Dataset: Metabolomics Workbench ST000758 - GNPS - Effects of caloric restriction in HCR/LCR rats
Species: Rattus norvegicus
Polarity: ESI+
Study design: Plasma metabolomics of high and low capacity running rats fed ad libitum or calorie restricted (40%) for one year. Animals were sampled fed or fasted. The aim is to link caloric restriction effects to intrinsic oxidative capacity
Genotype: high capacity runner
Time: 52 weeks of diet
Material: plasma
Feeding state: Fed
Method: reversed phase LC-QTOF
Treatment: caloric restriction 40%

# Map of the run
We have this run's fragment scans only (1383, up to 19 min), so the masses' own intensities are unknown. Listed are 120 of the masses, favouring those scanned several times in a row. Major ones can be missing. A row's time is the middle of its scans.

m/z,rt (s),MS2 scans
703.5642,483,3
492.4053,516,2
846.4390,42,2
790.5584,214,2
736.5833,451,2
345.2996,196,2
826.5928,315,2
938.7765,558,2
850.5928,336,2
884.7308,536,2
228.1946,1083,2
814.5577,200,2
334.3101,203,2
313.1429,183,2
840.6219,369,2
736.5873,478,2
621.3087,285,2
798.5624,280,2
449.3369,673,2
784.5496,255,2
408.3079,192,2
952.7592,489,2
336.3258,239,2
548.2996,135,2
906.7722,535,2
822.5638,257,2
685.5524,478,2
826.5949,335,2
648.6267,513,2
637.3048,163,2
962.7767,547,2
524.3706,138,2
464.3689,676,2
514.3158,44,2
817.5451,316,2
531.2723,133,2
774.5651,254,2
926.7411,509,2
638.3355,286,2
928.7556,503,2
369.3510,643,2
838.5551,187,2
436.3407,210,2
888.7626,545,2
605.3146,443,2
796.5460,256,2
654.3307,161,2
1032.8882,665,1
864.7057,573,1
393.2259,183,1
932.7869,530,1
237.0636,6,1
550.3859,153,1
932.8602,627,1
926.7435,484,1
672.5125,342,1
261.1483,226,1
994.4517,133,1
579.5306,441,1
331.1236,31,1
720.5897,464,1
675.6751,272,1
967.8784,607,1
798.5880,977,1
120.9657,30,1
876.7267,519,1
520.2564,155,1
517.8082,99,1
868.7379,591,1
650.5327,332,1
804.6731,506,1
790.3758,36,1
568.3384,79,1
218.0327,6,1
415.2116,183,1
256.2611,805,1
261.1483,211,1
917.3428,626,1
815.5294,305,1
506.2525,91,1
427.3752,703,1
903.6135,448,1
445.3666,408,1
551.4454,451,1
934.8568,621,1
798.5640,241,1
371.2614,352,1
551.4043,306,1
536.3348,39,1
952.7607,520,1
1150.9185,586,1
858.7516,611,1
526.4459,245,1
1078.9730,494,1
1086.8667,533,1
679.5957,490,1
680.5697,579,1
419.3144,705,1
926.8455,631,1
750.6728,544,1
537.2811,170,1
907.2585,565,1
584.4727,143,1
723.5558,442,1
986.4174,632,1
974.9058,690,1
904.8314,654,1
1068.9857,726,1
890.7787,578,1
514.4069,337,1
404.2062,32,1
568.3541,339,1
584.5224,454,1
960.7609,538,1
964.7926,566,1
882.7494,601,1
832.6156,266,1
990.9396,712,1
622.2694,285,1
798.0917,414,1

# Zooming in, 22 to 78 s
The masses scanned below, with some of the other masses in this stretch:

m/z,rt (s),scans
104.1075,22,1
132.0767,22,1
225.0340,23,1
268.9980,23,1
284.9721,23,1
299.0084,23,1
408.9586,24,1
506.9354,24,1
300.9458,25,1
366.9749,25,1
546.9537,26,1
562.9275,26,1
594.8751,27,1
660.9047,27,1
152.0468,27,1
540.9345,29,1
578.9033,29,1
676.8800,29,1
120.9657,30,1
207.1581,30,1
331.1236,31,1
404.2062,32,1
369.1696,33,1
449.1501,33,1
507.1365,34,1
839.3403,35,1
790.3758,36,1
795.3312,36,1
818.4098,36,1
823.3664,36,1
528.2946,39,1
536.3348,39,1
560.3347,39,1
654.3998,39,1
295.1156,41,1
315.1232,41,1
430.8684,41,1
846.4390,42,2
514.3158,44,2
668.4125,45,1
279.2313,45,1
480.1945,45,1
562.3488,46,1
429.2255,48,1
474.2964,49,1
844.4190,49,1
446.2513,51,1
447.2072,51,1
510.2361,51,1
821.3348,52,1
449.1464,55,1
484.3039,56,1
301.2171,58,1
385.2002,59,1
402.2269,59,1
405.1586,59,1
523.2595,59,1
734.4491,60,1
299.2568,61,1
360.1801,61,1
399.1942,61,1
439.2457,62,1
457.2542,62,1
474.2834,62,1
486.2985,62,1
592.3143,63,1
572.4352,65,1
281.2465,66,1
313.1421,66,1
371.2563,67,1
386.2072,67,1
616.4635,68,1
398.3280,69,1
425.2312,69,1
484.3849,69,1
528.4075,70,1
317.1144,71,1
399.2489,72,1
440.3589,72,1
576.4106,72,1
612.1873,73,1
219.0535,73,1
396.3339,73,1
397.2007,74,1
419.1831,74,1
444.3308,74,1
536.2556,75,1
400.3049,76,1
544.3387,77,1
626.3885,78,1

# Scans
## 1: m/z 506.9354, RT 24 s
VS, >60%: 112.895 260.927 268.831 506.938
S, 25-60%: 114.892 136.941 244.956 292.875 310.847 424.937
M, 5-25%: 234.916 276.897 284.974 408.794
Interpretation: Likely inorganic or metal-containing ion.

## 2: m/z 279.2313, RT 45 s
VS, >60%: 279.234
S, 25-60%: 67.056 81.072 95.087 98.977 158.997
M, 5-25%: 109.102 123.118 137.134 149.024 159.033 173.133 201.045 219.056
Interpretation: Ion formula C18H31O2+; adduct and structure open. Some main peaks are unassigned, so the spectrum may be mixed.

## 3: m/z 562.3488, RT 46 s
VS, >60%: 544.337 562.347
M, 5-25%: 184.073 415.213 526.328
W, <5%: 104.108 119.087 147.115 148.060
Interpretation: A weak lead: LPC 20:3;O, C28H52NO8P, [M+H]+.
Fragment ions: m/z 104.108 C5H14NO+; m/z 119.087 C9H11+; m/z 184.073 C5H15NO4P+; m/z 526.328 C28H49NO6P+ (2 H2O lost); m/z 544.337 C28H51NO7P+ (H2O lost); m/z 562.347 precursor

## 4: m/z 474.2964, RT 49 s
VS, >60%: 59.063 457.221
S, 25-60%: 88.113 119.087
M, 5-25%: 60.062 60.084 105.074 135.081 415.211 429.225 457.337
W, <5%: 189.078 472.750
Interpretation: Fragments with one fitting formula: 119.087 C9H11+, 88.113 C5H14N+.

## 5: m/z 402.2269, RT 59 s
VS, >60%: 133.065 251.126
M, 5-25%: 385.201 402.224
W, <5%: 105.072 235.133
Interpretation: Ion formula probably C23H32NO5+.
Fragment ions: m/z 133.065 C9H9O+; m/z 235.133 C14H19O3+ (C9H13NO2 lost); m/z 385.201 C23H29O5+ (NH3 lost); m/z 402.224 precursor

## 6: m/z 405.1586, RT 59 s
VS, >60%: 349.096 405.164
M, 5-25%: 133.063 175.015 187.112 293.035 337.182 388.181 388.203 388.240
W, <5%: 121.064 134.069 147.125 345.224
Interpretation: Tentative formulas, best first: C19H25N4O4S+ 0.08.

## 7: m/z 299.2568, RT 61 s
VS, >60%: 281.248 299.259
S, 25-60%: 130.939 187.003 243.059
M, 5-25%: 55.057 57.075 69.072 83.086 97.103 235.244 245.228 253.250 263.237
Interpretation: Ion formula C18H35O3+; adduct and structure open. A better scan would help confirm this.

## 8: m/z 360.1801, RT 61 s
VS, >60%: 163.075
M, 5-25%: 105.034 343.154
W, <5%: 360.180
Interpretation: [M+NH4]+ of C20H22O5; a weak lead is Di(propylene glycol) dibenzoate, CC(COCC(C)OC(=O)c1ccccc1)OC(=O)c1ccccc1 or something close to it.
Fragment ions: m/z 105.034 C7H5O+; m/z 163.075 C10H11O2+ (C10H15NO3 lost); m/z 343.154 C20H23O5+ (NH3 lost); m/z 360.180 precursor
Ranked candidates for C20H22O5 [M+NH4]+: Di(propylene glycol) dibenzoate, CC(COCC(C)OC(=O)c1ccccc1)OC(=O)c1ccccc1, p=40%; 3-(3-benzoyloxypropoxy)propyl benzoate, O=C(OCCCOCCCOC(=O)c1ccccc1)c1ccccc1, p=8%; 2-(2-benzoyloxypropoxy)propyl benzoate, CC(COC(=O)c1ccccc1)OCC(C)OC(=O)c1ccccc1, p=4%; 2-(1-benzoyloxypropan-2-yloxy)propyl benzoate, CC(COC(=O)c1ccccc1)OC(C)COC(=O)c1ccccc1, p=3%; something else, p=45%

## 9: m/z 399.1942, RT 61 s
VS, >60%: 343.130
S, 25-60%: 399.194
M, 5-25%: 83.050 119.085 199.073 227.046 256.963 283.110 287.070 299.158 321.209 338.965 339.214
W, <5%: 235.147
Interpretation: Fragments with one fitting formula: 119.085 C9H11+, 83.050 C5H7O+.

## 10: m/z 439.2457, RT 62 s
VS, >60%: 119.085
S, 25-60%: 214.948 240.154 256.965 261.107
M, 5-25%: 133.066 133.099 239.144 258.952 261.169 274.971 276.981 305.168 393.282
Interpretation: Not annotated.

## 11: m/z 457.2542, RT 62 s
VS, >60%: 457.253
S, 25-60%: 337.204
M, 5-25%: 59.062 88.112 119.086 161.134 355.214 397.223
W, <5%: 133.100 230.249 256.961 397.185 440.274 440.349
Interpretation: Fragments with one fitting formula: 161.134 C12H17+, 119.086 C9H11+, 88.112 C5H14N+.

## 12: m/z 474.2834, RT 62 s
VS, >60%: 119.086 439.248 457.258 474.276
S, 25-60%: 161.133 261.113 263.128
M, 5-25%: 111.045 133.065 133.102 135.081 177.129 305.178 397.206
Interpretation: Neutral losses: NH3 to 457.258, H2O + NH3 to 439.248. Fragments with one fitting formula: 161.133 C12H17+, 133.102 C10H13+, 119.086 C9H11+.

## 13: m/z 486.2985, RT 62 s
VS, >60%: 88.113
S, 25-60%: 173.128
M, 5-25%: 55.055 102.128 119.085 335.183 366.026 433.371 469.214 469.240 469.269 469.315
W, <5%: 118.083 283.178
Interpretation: Fragments with one fitting formula: 102.128 C6H16N+, 88.113 C5H14N+, 55.055 C4H7+.

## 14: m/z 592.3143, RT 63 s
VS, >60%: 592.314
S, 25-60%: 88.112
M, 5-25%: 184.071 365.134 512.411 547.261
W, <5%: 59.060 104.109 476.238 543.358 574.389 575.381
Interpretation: Neutral losses: C2H7N to 547.261. Fragments with one fitting formula: 88.112 C5H14N+.

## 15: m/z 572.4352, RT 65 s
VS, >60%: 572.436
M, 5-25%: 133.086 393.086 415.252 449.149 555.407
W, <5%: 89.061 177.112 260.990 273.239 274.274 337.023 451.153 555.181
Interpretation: Ion formula C28H62NO10+; adduct and structure open.

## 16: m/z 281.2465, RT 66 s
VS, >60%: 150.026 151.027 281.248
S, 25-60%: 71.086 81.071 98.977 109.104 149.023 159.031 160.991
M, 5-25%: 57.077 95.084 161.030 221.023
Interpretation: Ion formula probably C18H33O2+. Some main peaks are unassigned, so the spectrum may be mixed.

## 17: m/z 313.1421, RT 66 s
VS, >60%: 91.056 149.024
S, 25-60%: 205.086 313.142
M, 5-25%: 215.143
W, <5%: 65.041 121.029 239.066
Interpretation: Likely Benzyl butyl phthalate, CCCCOC(=O)c1ccccc1C(=O)OCc1ccccc1 or a close isomer (C19H20O4, [M+H]+). Likely class: Benzene and substituted derivatives.
Fragment ions: m/z 149.024 C8H5O3+ (C11H16O lost); m/z 205.086 C12H13O3+ (C7H8O lost); m/z 215.143 C15H19O+ (C4H2O3 lost); m/z 313.142 precursor
Ranked candidates for C19H20O4 [M+H]+: Benzyl butyl phthalate, CCCCOC(=O)c1ccccc1C(=O)OCc1ccccc1, p=45%; something else, p=55%

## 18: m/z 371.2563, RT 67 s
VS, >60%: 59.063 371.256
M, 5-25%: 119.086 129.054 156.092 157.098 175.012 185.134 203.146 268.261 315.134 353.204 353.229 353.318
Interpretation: Fragments with one fitting formula: 119.086 C9H11+.

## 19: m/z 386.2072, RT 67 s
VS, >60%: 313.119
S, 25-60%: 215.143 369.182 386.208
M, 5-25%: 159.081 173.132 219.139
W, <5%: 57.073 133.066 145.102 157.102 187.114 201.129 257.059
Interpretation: Tentative formulas, best first: C21H28N3O4+ 0.74; C16H33N3NaO4S+ 0.15. Assuming C21H28N3O4+: assigned ions: 369.182 C21H25N2O4+, 313.119 C17H17N2O4+, 219.139 C14H19O2+, 215.143 C15H19O+, 173.132 C13H17+, 159.081 C11H11O+. Neutral losses: NH3 to 369.182.

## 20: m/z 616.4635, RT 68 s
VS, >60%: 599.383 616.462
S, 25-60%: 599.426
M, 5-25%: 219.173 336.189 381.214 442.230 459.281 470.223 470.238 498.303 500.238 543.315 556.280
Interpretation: Ion formula probably C30H66NO11+. A better scan would help confirm this.

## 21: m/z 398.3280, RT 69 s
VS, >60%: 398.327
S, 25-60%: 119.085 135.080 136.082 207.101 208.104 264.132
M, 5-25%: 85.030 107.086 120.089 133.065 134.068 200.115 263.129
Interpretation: Ion formula probably C23H44NO4+.

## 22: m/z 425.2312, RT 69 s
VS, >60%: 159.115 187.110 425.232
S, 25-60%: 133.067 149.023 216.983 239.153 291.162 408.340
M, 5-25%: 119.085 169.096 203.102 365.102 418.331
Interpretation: Ion formula probably C26H33O5+. A better scan would help confirm this.

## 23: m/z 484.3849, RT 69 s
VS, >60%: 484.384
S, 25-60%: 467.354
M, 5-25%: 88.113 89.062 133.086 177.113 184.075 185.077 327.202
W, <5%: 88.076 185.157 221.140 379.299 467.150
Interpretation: Ion formula C24H54NO8+; adduct and structure open.

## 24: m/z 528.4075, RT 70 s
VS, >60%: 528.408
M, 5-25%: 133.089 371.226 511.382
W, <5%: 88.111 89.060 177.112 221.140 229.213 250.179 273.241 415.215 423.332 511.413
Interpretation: Ion formula C26H58NO9+; adduct and structure open. Likely class: Organooxygen compounds.
Fragment ions: m/z 89.060 C4H9O2+; m/z 177.112 C8H17O4+; m/z 221.140 C10H21O5+; m/z 423.332 C22H47O7+ (C4H11NO2 lost); m/z 511.382 C26H55O9+ (NH3 lost); m/z 528.408 precursor

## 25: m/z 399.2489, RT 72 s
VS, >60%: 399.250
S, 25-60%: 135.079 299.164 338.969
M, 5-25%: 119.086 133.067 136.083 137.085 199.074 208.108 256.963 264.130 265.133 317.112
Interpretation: Ion formula probably C18H40O7P+. A better scan would help confirm this.

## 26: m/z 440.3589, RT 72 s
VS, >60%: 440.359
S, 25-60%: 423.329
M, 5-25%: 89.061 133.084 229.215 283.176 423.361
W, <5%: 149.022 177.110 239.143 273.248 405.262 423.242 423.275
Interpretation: Ion formula probably C22H50NO7+. A better scan would help confirm this.

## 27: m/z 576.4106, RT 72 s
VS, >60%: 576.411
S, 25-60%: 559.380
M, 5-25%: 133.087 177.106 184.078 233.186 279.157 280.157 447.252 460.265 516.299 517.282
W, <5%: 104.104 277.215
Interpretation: Ion formula C30H58NO9+; adduct and structure open. A better scan would help confirm this.

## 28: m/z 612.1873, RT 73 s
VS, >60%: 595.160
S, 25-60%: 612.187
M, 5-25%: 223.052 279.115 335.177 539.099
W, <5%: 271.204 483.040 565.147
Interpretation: Tentative formulas, best first: C22H34N3O17+ 0.62; C31H36BrFN3O4+ 0.11. Assuming C22H34N3O17+: fragments: 595.160 C22H31N2O17+, 539.099 C18H23N2O17+, 483.040 C14H15N2O17+, 335.177 C21H23N2O2+, 279.115 C17H15N2O2+, 223.052 C13H7N2O2+.

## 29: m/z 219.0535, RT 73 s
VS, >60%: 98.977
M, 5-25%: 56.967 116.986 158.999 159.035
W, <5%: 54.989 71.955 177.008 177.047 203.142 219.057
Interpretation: Likely metal adduct ion.

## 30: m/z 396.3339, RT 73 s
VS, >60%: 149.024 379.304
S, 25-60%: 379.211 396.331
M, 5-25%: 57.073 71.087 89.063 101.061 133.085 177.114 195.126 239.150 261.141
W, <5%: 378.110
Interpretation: Likely formula C20H42O6 ([M+NH4]+, ion C20H46NO6+).

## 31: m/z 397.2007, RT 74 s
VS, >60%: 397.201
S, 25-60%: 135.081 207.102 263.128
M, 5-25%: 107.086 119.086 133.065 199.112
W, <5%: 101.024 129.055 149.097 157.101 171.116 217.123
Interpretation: Ion formula probably C24H29O5+.
Fragment ions: m/z 101.024 C4H5O3+; m/z 107.086 C8H11+; m/z 119.086 C9H11+; m/z 129.055 C6H9O3+; m/z 133.065 C9H9O+; m/z 135.081 C9H11O+; m/z 149.097 C10H13O+; m/z 157.101 C12H13+; m/z 171.116 C13H15+; m/z 199.112 C14H15O+ (C10H14O4 lost); m/z 207.102 C12H15O3+ (C12H14O2 lost); m/z 217.123 C14H17O2+ (C10H12O3 lost); m/z 263.128 C15H19O4+ (C9H10O lost); m/z 397.201 precursor
Ranked candidates for C24H30O6 [M+H-H2O]+: Dimethyldibenzylidene sorbitol, Cc1ccc(C2OC3COC(c4ccc(C)c(C)c4)OC3C(C(O)CO)O2)cc1C, p=10%; Cc1cc(C)cc(C2OC3COC(c4cc(C)cc(C)c4)OC3C(C(O)CO)O2)c1, p=3%; something else, p=87%

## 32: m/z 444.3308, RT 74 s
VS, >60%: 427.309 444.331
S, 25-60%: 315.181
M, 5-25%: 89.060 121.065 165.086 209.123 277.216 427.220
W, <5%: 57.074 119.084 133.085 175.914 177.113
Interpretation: Likely CC(C)(C)CC(C)(C)c1ccc(OCCOCCOCCOCCOCCO)cc1 (C24H42O6, [M+NH4]+). Likely class: Benzene and substituted derivatives.
Fragment ions: m/z 121.065 C8H9O+; m/z 315.181 C16H27O6+ from *c1ccc(OCCOCCOCCOCCOCCO)cc1; m/z 427.309 C24H43O6+ (NH3 lost); m/z 444.331 precursor
Ranked candidates for C24H42O6 [M+NH4]+: CC(C)(C)CC(C)(C)c1ccc(OCCOCCOCCOCCOCCO)cc1, p=72%; CCCCCC(C)(C)c1ccc(OCCOCCOCCOCCOCCO)cc1, p=5%; something else, p=23%

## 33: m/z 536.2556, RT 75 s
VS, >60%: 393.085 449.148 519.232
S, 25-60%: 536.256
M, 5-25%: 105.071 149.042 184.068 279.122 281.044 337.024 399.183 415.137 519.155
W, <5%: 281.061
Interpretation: Tentative formulas, best first: C30H38ClF3NO2+ 0.15. Neutral losses: NH3 to 519.232.

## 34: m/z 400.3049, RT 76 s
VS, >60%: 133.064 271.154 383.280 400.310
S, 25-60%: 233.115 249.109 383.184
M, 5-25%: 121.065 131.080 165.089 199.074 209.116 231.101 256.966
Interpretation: [M+NH4]+ of C22H38O5; best candidate, uncertain: Triton X-45(n=4), CC(C)(C)CC(C)(C)c1ccc(OCCOCCOCCOCCO)cc1. Likely class: Benzene and substituted derivatives.
Fragment ions: m/z 121.065 C8H9O+; m/z 133.064 C9H9O+; m/z 209.116 C12H17O3+; m/z 271.154 C14H23O5+ (C8H19N lost); m/z 383.280 C22H39O5+ (NH3 lost); m/z 400.310 precursor
Ranked candidates for C22H38O5 [M+NH4]+: Triton X-45(n=4), CC(C)(C)CC(C)(C)c1ccc(OCCOCCOCCOCCO)cc1, p=55%; CCCCCC(C)(C)c1ccc(OCCOCCOCCOCCO)cc1, p=3%; something else, p=42%

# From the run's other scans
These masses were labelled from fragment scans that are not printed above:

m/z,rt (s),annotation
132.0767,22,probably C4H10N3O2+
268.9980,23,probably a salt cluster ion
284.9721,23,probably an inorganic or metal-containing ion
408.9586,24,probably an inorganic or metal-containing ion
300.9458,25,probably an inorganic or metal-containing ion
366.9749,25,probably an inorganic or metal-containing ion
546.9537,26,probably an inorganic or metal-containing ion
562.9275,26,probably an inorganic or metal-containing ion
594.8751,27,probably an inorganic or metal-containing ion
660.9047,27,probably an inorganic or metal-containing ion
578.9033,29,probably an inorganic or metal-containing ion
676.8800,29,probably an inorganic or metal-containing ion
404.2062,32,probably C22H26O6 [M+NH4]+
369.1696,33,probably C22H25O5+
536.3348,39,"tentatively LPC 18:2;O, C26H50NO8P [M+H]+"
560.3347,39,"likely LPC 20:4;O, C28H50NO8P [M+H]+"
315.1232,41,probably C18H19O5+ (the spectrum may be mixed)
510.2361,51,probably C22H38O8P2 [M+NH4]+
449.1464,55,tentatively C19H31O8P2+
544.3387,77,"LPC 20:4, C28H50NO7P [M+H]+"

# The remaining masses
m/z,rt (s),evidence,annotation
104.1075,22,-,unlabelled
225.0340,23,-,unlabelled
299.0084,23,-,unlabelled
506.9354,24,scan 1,probably an inorganic or metal-containing ion
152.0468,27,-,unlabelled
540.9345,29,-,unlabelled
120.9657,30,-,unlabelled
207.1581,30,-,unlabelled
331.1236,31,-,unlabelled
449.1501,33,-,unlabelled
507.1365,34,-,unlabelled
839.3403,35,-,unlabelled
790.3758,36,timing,probably [2M+NH4]+ of the molecule that gives 404.2062 (C22H26O6)
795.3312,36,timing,probably [2M+Na]+ of the molecule that gives 404.2062 (C22H26O6)
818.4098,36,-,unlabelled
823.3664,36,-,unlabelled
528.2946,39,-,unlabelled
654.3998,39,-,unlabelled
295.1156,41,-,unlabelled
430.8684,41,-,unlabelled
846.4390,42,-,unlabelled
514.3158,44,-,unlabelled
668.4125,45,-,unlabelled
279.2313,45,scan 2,probably C18H31O2+ (the spectrum may be mixed)
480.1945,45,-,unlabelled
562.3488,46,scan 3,"tentatively LPC 20:3;O, C28H52NO8P [M+H]+"
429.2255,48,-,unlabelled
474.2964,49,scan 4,unlabelled
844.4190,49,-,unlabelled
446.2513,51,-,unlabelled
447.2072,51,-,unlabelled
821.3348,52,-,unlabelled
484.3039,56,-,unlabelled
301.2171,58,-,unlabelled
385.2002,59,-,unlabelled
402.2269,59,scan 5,tentatively C23H32NO5+
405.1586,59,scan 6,unlabelled
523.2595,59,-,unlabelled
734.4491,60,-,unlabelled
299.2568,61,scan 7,probably C18H35O3+
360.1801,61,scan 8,"tentatively Di(propylene glycol) dibenzoate or an isomer, C20H22O5 [M+NH4]+, usually a lab contaminant"
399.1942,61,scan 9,unlabelled
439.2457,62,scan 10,unlabelled
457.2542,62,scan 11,unlabelled
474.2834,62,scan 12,unlabelled
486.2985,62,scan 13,unlabelled
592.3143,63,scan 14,unlabelled
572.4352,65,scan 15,"probably C28H62NO10+, in a PEG-type series, so probably a contaminant"
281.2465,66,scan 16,tentatively C18H33O2+ (the spectrum may be mixed)
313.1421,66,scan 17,"likely Benzyl butyl phthalate or an isomer, C19H20O4 [M+H]+, usually a lab contaminant"
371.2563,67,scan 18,unlabelled
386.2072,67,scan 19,unlabelled
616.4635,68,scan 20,"tentatively C30H66NO11+, in a PEG-type series, so probably a contaminant"
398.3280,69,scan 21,tentatively C23H44NO4+
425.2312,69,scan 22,tentatively C26H33O5+
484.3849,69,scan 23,"probably C24H54NO8+, in a PEG-type series, so probably a contaminant"
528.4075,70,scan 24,"C26H58NO9+, in a PEG-type series, so probably a contaminant"
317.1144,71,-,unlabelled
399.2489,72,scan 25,tentatively C18H40O7P+
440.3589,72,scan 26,"tentatively C22H50NO7+, in a PEG-type series, so probably a contaminant"
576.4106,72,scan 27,probably C30H58NO9+
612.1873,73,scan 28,unlabelled
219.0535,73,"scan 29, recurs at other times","probably a metal adduct ion (perhaps background, or a peak's tail)"
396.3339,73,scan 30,"probably C20H42O6 [M+NH4]+, in a PEG-type series, so probably a contaminant"
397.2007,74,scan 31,tentatively C24H29O5+
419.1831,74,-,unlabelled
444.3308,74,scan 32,"likely CC(C)(C)CC(C)(C)c1ccc(OCCOCCOCCOCCOCCO)cc1, C24H42O6 [M+NH4]+, usually a lab contaminant"
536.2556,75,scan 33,unlabelled
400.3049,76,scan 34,"tentatively Triton X-45(n=4), C22H38O5 [M+NH4]+, usually a lab contaminant"
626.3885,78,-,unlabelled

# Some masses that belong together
- At 32 s, 3 masses probably come from one molecule, C22H26O6: 404.2062 [M+NH4]+, 795.3312 [2M+Na]+ and 790.3758 [2M+NH4]+.